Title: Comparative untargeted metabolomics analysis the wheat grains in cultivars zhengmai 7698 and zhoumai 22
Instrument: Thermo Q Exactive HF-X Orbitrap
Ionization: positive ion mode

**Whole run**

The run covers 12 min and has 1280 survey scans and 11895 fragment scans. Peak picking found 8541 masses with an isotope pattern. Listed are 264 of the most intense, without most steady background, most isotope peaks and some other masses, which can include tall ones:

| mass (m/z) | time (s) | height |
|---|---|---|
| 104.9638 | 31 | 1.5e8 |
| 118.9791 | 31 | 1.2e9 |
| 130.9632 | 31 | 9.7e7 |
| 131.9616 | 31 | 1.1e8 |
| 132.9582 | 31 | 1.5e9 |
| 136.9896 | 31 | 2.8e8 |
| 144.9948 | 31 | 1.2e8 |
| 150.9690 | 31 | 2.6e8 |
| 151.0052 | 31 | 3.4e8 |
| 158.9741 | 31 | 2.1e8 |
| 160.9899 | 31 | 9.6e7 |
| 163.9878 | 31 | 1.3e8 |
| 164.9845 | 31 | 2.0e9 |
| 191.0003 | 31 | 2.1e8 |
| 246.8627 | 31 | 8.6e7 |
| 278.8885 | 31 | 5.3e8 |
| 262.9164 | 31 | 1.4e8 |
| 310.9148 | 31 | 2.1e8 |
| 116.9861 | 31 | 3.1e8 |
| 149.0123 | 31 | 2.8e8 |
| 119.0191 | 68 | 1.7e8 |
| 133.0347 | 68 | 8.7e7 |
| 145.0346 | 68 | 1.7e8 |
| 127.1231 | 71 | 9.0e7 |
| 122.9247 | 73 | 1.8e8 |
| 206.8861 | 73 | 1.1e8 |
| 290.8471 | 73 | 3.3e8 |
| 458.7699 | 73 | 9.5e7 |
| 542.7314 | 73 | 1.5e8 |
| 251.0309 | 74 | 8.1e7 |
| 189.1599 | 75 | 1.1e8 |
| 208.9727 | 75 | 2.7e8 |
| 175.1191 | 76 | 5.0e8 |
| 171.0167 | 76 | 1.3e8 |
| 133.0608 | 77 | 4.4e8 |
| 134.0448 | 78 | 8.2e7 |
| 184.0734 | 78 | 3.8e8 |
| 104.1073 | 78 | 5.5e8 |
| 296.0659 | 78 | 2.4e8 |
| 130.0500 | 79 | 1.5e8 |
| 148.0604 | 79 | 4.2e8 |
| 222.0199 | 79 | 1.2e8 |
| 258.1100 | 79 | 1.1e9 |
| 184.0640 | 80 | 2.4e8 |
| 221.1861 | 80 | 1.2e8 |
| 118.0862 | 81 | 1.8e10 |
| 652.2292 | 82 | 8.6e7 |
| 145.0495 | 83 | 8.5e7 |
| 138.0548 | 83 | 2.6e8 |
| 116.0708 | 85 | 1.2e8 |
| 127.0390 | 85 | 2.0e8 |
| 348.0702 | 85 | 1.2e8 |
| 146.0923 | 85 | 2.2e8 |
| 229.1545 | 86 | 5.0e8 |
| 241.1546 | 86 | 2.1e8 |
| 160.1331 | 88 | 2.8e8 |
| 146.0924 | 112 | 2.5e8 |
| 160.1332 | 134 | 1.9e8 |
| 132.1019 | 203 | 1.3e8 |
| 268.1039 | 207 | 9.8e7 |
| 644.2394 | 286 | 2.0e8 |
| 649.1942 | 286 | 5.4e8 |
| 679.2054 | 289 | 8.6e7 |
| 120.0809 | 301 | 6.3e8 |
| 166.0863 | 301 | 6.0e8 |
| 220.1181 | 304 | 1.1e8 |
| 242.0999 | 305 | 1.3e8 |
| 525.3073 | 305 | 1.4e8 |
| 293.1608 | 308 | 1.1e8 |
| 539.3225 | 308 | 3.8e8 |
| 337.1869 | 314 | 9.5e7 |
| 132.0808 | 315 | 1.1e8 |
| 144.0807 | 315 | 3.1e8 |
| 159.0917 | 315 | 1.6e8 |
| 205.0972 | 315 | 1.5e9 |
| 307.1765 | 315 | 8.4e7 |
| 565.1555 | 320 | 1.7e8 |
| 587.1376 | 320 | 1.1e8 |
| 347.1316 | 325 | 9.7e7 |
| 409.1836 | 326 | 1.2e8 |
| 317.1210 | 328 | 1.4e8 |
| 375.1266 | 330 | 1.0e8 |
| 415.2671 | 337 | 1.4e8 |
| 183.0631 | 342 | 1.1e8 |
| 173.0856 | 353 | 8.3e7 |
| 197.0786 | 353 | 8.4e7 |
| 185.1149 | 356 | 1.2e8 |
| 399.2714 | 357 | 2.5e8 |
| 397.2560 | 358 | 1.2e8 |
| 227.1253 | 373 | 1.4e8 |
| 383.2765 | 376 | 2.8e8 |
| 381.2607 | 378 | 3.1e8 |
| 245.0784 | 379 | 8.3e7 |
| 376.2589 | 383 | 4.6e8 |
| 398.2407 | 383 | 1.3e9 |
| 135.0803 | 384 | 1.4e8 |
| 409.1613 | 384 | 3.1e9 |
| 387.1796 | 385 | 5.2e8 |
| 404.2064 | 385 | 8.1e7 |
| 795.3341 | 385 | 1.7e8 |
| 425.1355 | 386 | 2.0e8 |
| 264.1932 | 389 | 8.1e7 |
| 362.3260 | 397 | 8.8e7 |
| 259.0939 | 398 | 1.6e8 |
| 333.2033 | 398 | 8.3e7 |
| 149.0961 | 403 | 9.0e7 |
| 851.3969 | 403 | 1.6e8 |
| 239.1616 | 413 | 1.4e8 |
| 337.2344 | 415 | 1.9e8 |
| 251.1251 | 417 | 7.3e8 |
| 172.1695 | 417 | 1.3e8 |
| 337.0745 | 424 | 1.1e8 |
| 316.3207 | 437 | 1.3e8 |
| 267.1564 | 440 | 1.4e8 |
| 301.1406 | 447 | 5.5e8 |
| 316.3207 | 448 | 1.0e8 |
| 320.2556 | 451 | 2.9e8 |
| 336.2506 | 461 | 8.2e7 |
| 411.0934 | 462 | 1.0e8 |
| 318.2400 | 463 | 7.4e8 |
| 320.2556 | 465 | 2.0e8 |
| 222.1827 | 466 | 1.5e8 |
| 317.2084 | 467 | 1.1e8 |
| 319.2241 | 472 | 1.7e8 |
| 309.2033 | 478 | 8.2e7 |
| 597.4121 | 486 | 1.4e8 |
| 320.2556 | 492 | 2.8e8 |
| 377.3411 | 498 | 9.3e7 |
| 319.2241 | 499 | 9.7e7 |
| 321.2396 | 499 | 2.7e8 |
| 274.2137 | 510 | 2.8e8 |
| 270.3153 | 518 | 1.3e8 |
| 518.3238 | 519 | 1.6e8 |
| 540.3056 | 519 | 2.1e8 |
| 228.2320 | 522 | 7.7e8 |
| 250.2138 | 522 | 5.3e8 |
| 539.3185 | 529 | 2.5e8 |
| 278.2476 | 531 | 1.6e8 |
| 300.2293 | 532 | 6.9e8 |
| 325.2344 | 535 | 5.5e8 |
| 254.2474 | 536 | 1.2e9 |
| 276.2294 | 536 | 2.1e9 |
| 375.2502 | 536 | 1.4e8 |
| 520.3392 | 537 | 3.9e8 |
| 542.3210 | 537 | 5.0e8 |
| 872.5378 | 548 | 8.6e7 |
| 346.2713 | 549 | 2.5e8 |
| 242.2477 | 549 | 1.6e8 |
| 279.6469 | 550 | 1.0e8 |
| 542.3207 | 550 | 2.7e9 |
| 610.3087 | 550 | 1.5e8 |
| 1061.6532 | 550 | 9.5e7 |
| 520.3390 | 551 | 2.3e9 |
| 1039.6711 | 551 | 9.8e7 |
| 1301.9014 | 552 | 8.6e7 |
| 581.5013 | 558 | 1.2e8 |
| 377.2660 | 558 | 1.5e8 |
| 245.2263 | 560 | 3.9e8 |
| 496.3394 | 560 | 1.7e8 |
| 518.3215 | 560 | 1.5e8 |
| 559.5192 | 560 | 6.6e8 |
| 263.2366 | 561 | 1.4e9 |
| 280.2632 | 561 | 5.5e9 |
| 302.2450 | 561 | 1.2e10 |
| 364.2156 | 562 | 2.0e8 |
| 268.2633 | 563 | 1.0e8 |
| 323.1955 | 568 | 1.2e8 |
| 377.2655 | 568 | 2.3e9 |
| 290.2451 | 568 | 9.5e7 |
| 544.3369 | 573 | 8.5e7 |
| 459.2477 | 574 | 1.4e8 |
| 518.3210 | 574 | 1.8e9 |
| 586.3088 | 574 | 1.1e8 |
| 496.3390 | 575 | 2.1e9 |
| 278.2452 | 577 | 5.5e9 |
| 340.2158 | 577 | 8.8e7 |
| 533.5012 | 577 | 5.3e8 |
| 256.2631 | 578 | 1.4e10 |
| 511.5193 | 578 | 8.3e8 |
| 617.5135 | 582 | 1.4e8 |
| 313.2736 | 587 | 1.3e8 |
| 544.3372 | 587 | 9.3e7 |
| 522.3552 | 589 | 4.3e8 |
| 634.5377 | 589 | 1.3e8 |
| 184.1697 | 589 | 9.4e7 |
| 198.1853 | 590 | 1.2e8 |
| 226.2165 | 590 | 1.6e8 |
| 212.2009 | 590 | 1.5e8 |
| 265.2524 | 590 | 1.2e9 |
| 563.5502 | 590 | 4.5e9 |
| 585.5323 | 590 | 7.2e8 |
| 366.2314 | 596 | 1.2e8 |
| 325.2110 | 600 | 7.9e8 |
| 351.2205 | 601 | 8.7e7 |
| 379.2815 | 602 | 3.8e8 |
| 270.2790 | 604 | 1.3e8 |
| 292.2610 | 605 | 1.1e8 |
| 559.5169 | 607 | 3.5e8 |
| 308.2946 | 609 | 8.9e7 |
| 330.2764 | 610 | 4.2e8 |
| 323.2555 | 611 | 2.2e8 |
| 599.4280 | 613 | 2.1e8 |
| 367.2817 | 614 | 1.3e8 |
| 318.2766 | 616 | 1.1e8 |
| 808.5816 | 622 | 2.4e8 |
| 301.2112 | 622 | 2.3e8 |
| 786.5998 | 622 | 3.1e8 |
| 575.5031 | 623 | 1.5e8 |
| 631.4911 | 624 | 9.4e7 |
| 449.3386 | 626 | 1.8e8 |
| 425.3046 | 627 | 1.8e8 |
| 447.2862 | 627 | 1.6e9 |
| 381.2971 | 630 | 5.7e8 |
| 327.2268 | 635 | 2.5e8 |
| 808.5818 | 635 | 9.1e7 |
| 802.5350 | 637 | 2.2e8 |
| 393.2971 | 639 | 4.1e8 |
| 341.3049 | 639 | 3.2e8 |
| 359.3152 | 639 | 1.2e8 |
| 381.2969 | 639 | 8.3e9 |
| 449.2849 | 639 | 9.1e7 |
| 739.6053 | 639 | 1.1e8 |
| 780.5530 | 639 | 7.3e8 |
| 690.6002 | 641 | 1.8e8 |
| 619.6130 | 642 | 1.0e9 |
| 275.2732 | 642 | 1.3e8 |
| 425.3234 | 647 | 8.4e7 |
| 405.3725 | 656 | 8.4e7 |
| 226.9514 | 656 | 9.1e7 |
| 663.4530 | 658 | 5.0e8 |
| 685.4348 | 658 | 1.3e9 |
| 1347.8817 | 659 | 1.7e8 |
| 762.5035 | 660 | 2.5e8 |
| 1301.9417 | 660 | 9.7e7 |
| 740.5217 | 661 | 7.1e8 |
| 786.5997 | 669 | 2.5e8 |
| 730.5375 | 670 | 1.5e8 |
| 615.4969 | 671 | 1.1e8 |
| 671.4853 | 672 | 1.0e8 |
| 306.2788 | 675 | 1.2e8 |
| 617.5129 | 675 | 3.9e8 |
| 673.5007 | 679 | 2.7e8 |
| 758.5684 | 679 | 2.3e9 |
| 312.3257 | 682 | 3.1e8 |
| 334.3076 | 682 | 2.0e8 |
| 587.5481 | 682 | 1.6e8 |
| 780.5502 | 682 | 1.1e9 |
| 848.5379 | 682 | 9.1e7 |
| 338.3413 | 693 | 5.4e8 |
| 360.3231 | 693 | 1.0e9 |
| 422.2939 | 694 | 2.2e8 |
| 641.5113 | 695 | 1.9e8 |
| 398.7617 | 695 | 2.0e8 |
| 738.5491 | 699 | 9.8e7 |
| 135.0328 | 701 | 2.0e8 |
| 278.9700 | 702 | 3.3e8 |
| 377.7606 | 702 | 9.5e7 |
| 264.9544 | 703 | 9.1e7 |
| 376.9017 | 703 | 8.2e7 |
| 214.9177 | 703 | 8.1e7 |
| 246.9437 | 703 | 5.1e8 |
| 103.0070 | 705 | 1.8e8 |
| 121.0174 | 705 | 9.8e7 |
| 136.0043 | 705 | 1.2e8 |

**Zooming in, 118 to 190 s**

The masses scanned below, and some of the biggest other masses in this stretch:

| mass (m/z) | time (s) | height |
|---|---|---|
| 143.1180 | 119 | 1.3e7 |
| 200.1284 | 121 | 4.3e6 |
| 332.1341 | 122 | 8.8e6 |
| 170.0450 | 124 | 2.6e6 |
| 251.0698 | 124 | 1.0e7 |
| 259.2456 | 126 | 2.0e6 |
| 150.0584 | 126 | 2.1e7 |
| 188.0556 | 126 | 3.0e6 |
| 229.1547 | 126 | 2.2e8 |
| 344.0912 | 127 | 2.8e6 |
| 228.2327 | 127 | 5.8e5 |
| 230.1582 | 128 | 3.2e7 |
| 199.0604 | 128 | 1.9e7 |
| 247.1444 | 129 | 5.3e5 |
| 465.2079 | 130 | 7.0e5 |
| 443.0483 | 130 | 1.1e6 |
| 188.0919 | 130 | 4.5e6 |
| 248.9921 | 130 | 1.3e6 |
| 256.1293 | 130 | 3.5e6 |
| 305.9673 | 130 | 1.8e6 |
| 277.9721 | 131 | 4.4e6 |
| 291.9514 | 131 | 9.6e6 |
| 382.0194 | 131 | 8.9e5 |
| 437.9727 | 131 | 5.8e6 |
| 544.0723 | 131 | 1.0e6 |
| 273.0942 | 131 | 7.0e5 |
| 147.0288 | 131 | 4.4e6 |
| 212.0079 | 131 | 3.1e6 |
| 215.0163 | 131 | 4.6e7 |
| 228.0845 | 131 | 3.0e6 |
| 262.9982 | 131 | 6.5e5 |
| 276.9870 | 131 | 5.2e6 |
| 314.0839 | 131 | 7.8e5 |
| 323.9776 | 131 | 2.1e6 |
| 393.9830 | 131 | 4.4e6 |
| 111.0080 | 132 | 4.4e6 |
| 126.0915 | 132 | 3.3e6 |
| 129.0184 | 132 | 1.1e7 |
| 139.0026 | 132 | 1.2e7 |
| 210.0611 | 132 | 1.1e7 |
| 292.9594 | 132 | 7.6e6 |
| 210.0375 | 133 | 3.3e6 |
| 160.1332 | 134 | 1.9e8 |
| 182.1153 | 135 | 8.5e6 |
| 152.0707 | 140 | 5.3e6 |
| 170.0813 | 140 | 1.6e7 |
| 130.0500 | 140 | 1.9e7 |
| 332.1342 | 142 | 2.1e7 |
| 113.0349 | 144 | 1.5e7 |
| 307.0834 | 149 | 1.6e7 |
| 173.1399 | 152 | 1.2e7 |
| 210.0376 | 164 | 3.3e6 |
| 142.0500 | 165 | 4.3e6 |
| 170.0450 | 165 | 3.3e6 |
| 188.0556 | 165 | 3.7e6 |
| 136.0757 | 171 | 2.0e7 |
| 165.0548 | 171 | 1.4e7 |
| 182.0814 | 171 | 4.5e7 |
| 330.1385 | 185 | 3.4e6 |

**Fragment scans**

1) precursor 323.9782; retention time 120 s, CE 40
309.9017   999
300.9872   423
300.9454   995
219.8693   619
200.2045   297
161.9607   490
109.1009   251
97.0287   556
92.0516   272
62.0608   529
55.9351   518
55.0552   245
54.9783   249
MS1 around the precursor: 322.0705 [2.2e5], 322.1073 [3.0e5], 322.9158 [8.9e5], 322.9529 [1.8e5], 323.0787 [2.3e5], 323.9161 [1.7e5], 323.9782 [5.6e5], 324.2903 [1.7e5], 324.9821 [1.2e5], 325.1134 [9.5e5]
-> Reads as inorganic or metal-containing ion. (p = 0.65)

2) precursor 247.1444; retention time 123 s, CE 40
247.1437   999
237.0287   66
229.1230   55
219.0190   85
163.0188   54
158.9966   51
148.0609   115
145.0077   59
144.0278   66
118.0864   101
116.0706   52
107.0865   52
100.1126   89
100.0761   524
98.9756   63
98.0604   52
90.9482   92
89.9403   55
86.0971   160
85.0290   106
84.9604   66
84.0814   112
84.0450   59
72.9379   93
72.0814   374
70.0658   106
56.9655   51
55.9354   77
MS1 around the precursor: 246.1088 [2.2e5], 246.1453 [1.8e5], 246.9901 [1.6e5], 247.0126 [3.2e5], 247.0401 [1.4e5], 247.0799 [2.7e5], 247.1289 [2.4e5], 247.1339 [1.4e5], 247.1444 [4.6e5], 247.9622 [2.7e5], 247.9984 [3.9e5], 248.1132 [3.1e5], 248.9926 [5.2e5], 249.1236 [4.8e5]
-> Best ion formula, uncertain: C14H19N2O2+. Possibly formed in the source. (p = 0.67) The spectrum may be mixed.
Annotated peaks: 247.1437 precursor | 118.0864 C5H12NO2+ loss of C9H7N | 116.0706 C5H10NO2+ loss of C9H9N | 107.0865 C8H11+ loss of C6H8N2O2 | 100.1126 C6H14N+ loss of C8H5NO2 | 100.0761 C5H10NO+ loss of C9H9NO | 98.0604 C5H8NO+ loss of C9H11NO | 86.0971 C5H12N+ loss of C9H7NO2 | 85.0290 C4H5O2+ loss of C10H14N2 | 84.0814 C5H10N+ loss of C9H9NO2 | 84.0450 C4H6NO+ loss of C10H13NO | 72.0814 C4H10N+ loss of C10H9NO2 | 70.0658 C4H8N+ loss of C10H11NO2

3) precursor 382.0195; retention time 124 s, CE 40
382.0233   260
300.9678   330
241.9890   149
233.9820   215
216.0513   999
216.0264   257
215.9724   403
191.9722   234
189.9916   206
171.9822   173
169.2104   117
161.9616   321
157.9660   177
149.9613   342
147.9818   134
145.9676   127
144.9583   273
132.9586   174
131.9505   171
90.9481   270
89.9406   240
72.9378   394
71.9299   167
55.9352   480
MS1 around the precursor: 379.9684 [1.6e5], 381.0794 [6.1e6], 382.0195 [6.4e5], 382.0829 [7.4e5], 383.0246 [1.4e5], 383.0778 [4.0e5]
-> Reads as inorganic or metal-containing ion. (p = 0.80) The spectrum may be mixed.

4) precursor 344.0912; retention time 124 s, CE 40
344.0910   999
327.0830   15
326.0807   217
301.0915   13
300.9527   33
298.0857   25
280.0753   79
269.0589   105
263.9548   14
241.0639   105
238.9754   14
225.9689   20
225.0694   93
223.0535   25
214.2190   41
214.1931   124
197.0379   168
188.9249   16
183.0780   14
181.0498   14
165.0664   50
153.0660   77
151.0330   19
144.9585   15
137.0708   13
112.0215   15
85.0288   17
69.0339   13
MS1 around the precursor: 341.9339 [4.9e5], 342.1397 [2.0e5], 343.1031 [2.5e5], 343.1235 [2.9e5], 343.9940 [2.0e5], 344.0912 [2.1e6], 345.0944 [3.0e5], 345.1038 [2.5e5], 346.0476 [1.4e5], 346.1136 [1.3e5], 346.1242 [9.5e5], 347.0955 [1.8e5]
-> Best ion formula, uncertain: C13H18N3O6S+. (p = 0.72).
Annotated peaks: 344.0910 precursor | 326.0807 C13H16N3O5S+ loss of H2O | 298.0857 C12H16N3O4S+ loss of CH2O2 | 280.0753 C12H14N3O3S+ loss of CH2O2 + H2O | 269.0589 C11H13N2O4S+ loss of C2H5NO2 | 241.0639 C10H13N2O3S+ loss of C3H5NO3 | 225.0694 C10H13N2O2S+ loss of C3H5NO4 | 223.0535 C10H11N2O2S+ loss of C3H7NO4 | 197.0379 C8H9N2O2S+ loss of C5H9NO4 | 181.0498 C9H9O4+ loss of C4H9N3O2S | 165.0664 C8H9N2O2+ loss of C5H9NO4S | 153.0660 C7H9N2O2+ loss of C6H9NO4S | 151.0330 C7H7N2S+ loss of C6H11NO6 | 144.9585 C4HO4S+ loss of C9H17N3O2 | 137.0708 C7H9N2O+ | 112.0215 C5H6NS+ | 85.0288 C4H5O2+ | 69.0339 C4H5O+

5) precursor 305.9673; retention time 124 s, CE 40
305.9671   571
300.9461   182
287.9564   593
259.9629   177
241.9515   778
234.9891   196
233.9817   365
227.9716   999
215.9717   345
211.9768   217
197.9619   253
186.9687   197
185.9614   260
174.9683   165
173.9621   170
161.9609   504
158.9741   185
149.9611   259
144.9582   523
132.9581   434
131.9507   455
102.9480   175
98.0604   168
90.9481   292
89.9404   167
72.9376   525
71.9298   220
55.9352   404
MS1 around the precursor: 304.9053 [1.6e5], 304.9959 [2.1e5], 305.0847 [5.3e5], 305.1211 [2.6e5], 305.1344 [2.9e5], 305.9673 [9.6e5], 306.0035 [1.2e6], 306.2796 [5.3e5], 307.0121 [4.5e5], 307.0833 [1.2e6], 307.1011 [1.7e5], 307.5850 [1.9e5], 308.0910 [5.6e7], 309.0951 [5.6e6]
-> Reads as inorganic or metal-containing ion. (p = 0.80) The spectrum may be mixed.

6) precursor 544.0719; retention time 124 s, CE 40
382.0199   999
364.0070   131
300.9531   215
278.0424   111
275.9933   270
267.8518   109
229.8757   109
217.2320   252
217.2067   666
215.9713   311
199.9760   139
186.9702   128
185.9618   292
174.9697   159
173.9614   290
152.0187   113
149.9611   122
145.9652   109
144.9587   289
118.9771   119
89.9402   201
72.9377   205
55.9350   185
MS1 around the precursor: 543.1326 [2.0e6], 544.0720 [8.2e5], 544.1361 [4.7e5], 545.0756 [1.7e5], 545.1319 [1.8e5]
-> Reads as inorganic or metal-containing ion. (p = 0.65)

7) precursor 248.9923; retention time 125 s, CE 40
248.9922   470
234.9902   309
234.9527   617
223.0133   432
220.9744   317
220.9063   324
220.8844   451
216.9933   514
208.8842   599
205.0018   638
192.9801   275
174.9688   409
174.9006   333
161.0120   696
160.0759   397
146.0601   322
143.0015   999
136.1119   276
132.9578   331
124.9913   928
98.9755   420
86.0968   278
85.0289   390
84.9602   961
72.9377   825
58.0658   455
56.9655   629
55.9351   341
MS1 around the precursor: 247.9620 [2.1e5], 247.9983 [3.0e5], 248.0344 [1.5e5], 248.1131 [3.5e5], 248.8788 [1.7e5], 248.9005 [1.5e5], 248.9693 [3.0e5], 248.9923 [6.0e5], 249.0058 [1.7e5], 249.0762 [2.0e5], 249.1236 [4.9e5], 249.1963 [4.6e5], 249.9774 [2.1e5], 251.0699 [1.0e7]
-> Losses from the precursor: CO2 to 205.0018. Small ions: 85.0289 C4H5O2+. The spectrum may be mixed.

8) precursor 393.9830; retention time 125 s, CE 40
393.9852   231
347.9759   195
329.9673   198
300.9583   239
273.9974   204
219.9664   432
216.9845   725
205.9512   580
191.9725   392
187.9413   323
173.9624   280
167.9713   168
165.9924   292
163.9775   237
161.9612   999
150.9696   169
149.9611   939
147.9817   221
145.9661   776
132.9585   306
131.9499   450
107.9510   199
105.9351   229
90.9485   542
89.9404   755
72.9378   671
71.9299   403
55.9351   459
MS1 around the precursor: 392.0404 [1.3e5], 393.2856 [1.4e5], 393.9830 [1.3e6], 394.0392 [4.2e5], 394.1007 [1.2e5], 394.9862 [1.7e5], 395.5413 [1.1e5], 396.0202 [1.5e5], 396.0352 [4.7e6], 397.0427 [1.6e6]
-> Reads as inorganic or metal-containing ion. (p = 0.80)

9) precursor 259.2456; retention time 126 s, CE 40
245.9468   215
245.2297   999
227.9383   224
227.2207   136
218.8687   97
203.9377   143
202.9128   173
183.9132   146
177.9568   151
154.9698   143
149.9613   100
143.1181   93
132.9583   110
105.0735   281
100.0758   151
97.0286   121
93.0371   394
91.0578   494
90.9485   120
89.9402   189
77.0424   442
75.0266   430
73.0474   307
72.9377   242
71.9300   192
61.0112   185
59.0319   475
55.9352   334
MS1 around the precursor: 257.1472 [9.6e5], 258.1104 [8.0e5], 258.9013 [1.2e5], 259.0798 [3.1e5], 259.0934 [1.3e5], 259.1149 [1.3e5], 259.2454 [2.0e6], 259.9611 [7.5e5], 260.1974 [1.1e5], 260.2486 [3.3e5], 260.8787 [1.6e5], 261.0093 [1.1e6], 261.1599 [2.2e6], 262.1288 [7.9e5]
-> Losses from the precursor: CH4O to 227.2207.

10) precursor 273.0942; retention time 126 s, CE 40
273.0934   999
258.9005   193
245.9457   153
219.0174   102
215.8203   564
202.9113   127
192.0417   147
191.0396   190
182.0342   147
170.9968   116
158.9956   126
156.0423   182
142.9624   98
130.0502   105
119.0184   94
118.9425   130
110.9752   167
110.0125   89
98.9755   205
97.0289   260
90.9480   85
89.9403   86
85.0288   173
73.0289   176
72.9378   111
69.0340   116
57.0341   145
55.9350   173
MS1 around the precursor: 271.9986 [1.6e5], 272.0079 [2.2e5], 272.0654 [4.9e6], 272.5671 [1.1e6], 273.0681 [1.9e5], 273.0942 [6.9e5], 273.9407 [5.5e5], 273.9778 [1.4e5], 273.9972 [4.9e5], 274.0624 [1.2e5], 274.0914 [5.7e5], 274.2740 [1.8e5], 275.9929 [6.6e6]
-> Small ions: 130.0502 C5H8NO3+, 97.0289 C5H5O2+, 85.0288 C4H5O2+, 73.0289 C3H5O2+, 69.0340 C4H5O+, 57.0341 C3H5O+. The spectrum may be mixed.

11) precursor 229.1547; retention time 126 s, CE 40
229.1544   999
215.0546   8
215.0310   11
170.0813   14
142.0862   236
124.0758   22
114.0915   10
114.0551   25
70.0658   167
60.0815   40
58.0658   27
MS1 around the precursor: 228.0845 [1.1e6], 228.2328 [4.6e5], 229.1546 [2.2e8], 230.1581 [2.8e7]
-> [M]+ of C11H21N2O3, probably Tmap, CC(C(=O)N1CCCC1C(=O)[O-])[N+](C)(C)C. (p = 0.70). Class: Carboxylic acids and derivatives.
Annotated peaks: 229.1544 precursor | 170.0813 C8H12NO3+ loss of C3H9N | 142.0862 C7H12NO2+ loss of C4H9NO | 124.0758 C7H10NO+ loss of C4H11NO2 | 114.0915 C6H12NO+ loss of C5H9NO2 | 114.0551 C5H8NO2+ loss of C6H13NO | 70.0658 C4H8N+ pyrrolinium (proline/pyrrolidine immonium) | 60.0815 C3H10N+ protonated trimethylamine | 58.0658 C3H8N+ loss of C8H13NO3
Candidates for C11H20N2O3 [M]+, with the chance of each: Tmap, CC(C(=O)N1CCCC1C(=O)[O-])[N+](C)(C)C (70%) | something else (30%)

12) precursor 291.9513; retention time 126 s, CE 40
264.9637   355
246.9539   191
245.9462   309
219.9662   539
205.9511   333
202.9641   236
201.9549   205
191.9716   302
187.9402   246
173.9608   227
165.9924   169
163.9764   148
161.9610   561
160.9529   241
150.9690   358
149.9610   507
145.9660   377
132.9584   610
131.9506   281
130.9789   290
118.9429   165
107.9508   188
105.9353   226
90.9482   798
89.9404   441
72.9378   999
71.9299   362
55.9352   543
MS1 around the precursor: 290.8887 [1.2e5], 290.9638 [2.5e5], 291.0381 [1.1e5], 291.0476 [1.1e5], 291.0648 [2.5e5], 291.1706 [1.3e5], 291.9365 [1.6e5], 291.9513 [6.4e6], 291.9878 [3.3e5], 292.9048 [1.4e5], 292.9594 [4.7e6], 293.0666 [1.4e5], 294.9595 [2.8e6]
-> Reads as inorganic or metal-containing ion. (p = 0.80)

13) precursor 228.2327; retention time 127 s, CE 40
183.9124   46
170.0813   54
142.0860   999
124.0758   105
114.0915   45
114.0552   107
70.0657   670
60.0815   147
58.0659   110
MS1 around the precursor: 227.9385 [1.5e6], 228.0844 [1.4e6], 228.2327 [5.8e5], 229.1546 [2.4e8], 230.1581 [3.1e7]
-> Small ions: 70.0657 C4H8N+, 60.0815 C3H10N+, 58.0659 C3H8N+. The spectrum may be mixed.

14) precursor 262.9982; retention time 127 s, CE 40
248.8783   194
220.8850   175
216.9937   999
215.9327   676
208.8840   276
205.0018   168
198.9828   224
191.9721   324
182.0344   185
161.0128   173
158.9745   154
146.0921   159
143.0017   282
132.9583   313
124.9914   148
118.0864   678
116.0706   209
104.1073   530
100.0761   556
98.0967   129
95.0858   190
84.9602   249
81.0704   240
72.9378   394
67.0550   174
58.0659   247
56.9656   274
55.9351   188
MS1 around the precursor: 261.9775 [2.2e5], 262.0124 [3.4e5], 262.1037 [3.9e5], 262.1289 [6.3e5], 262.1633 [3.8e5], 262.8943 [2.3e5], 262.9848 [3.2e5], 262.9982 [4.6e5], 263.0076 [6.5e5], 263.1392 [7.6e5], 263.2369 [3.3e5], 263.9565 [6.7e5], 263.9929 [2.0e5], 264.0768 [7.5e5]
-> Likely iron adduct ion: FeC9H9N3O3+. (p = 0.86) The spectrum may be mixed.

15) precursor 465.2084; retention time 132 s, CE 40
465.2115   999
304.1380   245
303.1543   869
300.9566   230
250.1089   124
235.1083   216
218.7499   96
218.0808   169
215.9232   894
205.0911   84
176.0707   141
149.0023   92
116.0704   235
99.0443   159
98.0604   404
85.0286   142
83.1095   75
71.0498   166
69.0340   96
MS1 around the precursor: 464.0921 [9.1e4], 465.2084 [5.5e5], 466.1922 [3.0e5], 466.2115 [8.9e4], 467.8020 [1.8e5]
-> Ion C19H33N2O11+, likely [M+H]+ of C19H32N2O11; structure open. A better scan would help confirm this. (p = 0.78).
Annotated peaks: 465.2115 precursor | 303.1543 C13H23N2O6+ loss of C6H10O5 | 250.1089 C13H16NO4+ | 235.1083 C12H15N2O3+ | 218.0808 C12H12NO3+ | 176.0707 C10H10NO2+ | 116.0704 C5H10NO2+ | 99.0443 C5H7O2+ | 98.0604 C5H8NO+ | 85.0286 C4H5O2+ | 71.0498 C4H7O+ | 69.0340 C4H5O+
Candidates for C19H32N2O11 [M+H]+, with the chance of each: COC1=C(NC(CCC(N)=O)COC2OC(CO)C(O)C(O)C2O)CC(O)(CO)CC1=O (17%) | COC1=C(NC(CCC(N)=O)COC2C(CO)OC(O)C(O)C2O)CC(O)(CO)CC1=O (3%) | something else (80%)

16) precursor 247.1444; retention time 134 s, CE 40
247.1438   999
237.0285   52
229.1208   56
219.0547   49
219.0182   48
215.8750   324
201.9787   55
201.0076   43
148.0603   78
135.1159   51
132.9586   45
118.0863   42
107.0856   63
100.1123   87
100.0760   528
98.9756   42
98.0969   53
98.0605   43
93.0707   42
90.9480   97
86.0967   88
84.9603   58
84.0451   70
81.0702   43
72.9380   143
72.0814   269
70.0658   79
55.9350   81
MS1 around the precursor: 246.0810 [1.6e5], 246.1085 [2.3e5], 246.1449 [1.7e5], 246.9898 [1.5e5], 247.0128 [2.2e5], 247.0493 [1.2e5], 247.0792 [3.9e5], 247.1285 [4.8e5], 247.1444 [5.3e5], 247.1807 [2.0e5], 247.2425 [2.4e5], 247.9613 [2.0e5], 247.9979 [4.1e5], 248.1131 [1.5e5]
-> Small ions: 107.0856 C8H11+, 100.1123 C6H14N+, 100.0760 C5H10NO+, 98.0969 C6H12N+, 98.0605 C5H8NO+, 93.0707 C7H9+, 86.0967 C5H12N+, 84.0451 C4H6NO+, 81.0702 C6H9+, 72.0814 C4H10N+, 70.0658 C4H8N+. The spectrum may be mixed.

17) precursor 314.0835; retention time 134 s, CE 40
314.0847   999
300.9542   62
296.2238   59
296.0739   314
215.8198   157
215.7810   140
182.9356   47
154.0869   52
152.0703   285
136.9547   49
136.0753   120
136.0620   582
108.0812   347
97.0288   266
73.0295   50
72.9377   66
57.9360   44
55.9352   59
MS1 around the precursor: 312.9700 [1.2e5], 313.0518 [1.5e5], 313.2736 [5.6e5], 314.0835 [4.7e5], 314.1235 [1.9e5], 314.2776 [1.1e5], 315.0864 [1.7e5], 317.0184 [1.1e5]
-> Losses from the precursor: H2O to 296.0739. Small ions: 154.0869 C8H12NO2+, 108.0812 C7H10N+, 97.0288 C5H5O2+.

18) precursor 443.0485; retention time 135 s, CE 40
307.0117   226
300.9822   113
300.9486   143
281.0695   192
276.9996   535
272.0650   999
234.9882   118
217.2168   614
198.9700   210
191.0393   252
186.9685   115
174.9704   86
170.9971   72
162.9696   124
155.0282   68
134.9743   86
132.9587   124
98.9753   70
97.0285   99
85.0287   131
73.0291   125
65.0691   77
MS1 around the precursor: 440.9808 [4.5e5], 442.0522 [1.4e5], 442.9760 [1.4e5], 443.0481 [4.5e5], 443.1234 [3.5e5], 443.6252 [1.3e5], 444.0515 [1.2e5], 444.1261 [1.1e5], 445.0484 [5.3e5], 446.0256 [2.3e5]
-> Small ions: 85.0287 C4H5O2+, 73.0291 C3H5O2+. The spectrum may be mixed.

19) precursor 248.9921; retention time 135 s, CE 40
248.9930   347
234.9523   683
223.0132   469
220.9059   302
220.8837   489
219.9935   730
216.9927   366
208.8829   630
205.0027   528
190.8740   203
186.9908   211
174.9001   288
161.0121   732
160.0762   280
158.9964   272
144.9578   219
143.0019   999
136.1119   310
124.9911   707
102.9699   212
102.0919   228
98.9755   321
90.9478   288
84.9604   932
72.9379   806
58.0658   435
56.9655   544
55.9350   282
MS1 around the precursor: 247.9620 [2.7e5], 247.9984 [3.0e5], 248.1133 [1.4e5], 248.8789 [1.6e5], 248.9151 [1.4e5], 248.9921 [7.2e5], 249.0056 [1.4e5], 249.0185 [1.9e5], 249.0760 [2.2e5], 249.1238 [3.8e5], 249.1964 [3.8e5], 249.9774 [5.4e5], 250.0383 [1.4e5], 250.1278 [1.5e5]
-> Losses from the precursor: CO2 to 205.0027. The spectrum may be mixed.

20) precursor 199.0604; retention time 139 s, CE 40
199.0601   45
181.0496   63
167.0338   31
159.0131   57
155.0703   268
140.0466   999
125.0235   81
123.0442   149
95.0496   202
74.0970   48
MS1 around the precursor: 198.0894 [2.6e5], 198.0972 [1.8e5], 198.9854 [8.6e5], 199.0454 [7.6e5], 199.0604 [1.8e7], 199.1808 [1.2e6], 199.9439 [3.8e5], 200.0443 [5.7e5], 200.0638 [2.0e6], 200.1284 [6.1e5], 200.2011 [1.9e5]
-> Putatively Syringic acid (C9H10O5, [M+H]+): COc1cc(C(=O)O)cc(OC)c1O. Belongs to Benzene and substituted derivatives.
Annotated peaks: 199.0601 precursor | 181.0496 C9H9O4+ loss of H2O | 167.0338 C8H7O4+ loss of CH4O | 155.0703 C8H11O3+ loss of CO2 | 140.0466 C7H8O3+• | 125.0235 C6H5O3+ loss of C3H6O2 | 123.0442 C7H7O2+ loss of C2H4O3 | 95.0496 C6H7O+ loss of C3H4O4

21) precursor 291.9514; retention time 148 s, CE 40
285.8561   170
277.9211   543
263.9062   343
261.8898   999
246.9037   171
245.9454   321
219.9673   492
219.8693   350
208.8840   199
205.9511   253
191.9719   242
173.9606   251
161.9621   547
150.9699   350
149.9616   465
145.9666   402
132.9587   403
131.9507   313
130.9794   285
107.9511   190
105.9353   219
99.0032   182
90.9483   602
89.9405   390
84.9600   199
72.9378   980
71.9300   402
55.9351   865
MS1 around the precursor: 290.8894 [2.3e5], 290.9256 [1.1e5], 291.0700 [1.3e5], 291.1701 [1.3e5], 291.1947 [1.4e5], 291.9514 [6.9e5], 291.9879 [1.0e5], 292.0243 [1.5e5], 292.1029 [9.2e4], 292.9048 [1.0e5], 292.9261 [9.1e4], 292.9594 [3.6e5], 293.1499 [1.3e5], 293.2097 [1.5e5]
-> Reads as inorganic or metal-containing ion. (p = 0.80)

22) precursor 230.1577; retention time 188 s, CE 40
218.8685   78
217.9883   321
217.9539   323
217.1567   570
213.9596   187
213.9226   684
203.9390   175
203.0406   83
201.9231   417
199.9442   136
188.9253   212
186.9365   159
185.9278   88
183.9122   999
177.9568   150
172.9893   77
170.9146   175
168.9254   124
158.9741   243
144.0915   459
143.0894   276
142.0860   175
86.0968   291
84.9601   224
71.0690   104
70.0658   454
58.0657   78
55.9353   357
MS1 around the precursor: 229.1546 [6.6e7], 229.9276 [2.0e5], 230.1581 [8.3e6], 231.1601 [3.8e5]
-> Ion formula C11H21N2O3+; adduct and structure open. The selected precursor is its M+1 isotope peak.

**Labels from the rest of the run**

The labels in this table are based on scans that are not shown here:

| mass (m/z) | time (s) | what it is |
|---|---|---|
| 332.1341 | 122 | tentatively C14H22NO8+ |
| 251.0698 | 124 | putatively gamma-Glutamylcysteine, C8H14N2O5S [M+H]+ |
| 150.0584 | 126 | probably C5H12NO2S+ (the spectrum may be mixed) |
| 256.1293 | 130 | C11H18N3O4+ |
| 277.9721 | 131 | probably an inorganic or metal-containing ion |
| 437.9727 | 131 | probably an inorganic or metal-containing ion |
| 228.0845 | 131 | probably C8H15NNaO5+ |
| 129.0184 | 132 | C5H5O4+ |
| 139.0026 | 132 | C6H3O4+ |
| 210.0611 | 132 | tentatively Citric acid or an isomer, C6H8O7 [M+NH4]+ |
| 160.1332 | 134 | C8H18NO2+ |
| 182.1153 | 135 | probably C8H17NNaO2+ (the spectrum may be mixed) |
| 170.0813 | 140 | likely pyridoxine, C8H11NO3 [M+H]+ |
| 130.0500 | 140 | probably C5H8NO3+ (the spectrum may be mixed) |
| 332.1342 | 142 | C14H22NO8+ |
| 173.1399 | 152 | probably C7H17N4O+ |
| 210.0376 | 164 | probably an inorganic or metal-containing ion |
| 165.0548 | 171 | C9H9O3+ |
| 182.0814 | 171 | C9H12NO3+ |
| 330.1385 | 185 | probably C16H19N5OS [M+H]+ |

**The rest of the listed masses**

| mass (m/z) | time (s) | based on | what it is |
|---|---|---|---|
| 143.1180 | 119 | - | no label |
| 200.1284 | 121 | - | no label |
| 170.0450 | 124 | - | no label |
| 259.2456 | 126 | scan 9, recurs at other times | no label (perhaps background, or a peak's tail) |
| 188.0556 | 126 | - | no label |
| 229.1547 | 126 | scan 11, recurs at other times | likely Tmap, C11H21N2O3 [M]+ (perhaps background, or a peak's tail) |
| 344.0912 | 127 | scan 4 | tentatively C13H18N3O6S+ |
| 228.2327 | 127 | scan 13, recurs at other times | no label (perhaps background, or a peak's tail) |
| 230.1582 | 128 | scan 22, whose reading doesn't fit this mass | no label |
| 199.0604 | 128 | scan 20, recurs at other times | putatively Syringic acid, C9H10O5 [M+H]+ (perhaps background, or a peak's tail) |
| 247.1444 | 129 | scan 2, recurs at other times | tentatively C14H19N2O2+ (the spectrum may be mixed) (perhaps background, or a peak's tail) |
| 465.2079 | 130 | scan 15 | probably C19H32N2O11 [M+H]+ |
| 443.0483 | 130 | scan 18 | no label |
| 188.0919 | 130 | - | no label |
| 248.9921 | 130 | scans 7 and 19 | no label |
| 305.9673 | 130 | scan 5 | probably an inorganic or metal-containing ion |
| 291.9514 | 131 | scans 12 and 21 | probably an inorganic or metal-containing ion |
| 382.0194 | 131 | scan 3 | probably an inorganic or metal-containing ion |
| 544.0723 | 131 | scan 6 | probably an inorganic or metal-containing ion |
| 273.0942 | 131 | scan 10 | no label |
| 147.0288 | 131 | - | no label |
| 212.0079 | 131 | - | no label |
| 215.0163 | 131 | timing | probably [M+Na]+ of the molecule that gives 210.0611 (tentatively Citric acid or an isomer) |
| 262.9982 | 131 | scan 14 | probably an iron adduct ion |
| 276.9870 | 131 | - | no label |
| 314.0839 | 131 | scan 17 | no label |
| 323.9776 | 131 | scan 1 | probably an inorganic or metal-containing ion |
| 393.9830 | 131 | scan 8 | probably an inorganic or metal-containing ion |
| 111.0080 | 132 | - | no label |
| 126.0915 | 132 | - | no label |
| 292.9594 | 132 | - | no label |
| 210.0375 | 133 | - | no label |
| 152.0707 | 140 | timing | probably [M+H-H2O]+ of the molecule that gives 170.0813 (likely pyridoxine) |
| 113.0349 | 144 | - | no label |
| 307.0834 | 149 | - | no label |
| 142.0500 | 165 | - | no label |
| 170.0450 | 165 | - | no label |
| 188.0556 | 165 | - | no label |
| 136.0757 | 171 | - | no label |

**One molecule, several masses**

- At 132 s, 2 masses probably come from one molecule, tentatively Citric acid or an isomer (C6H8O7): 210.0611 [M+NH4]+ and 215.0163 [M+Na]+.
- At 140 s, 2 masses probably come from one molecule, likely pyridoxine (C8H11NO3): 170.0813 [M+H]+ and 152.0707 [M+H-H2O]+.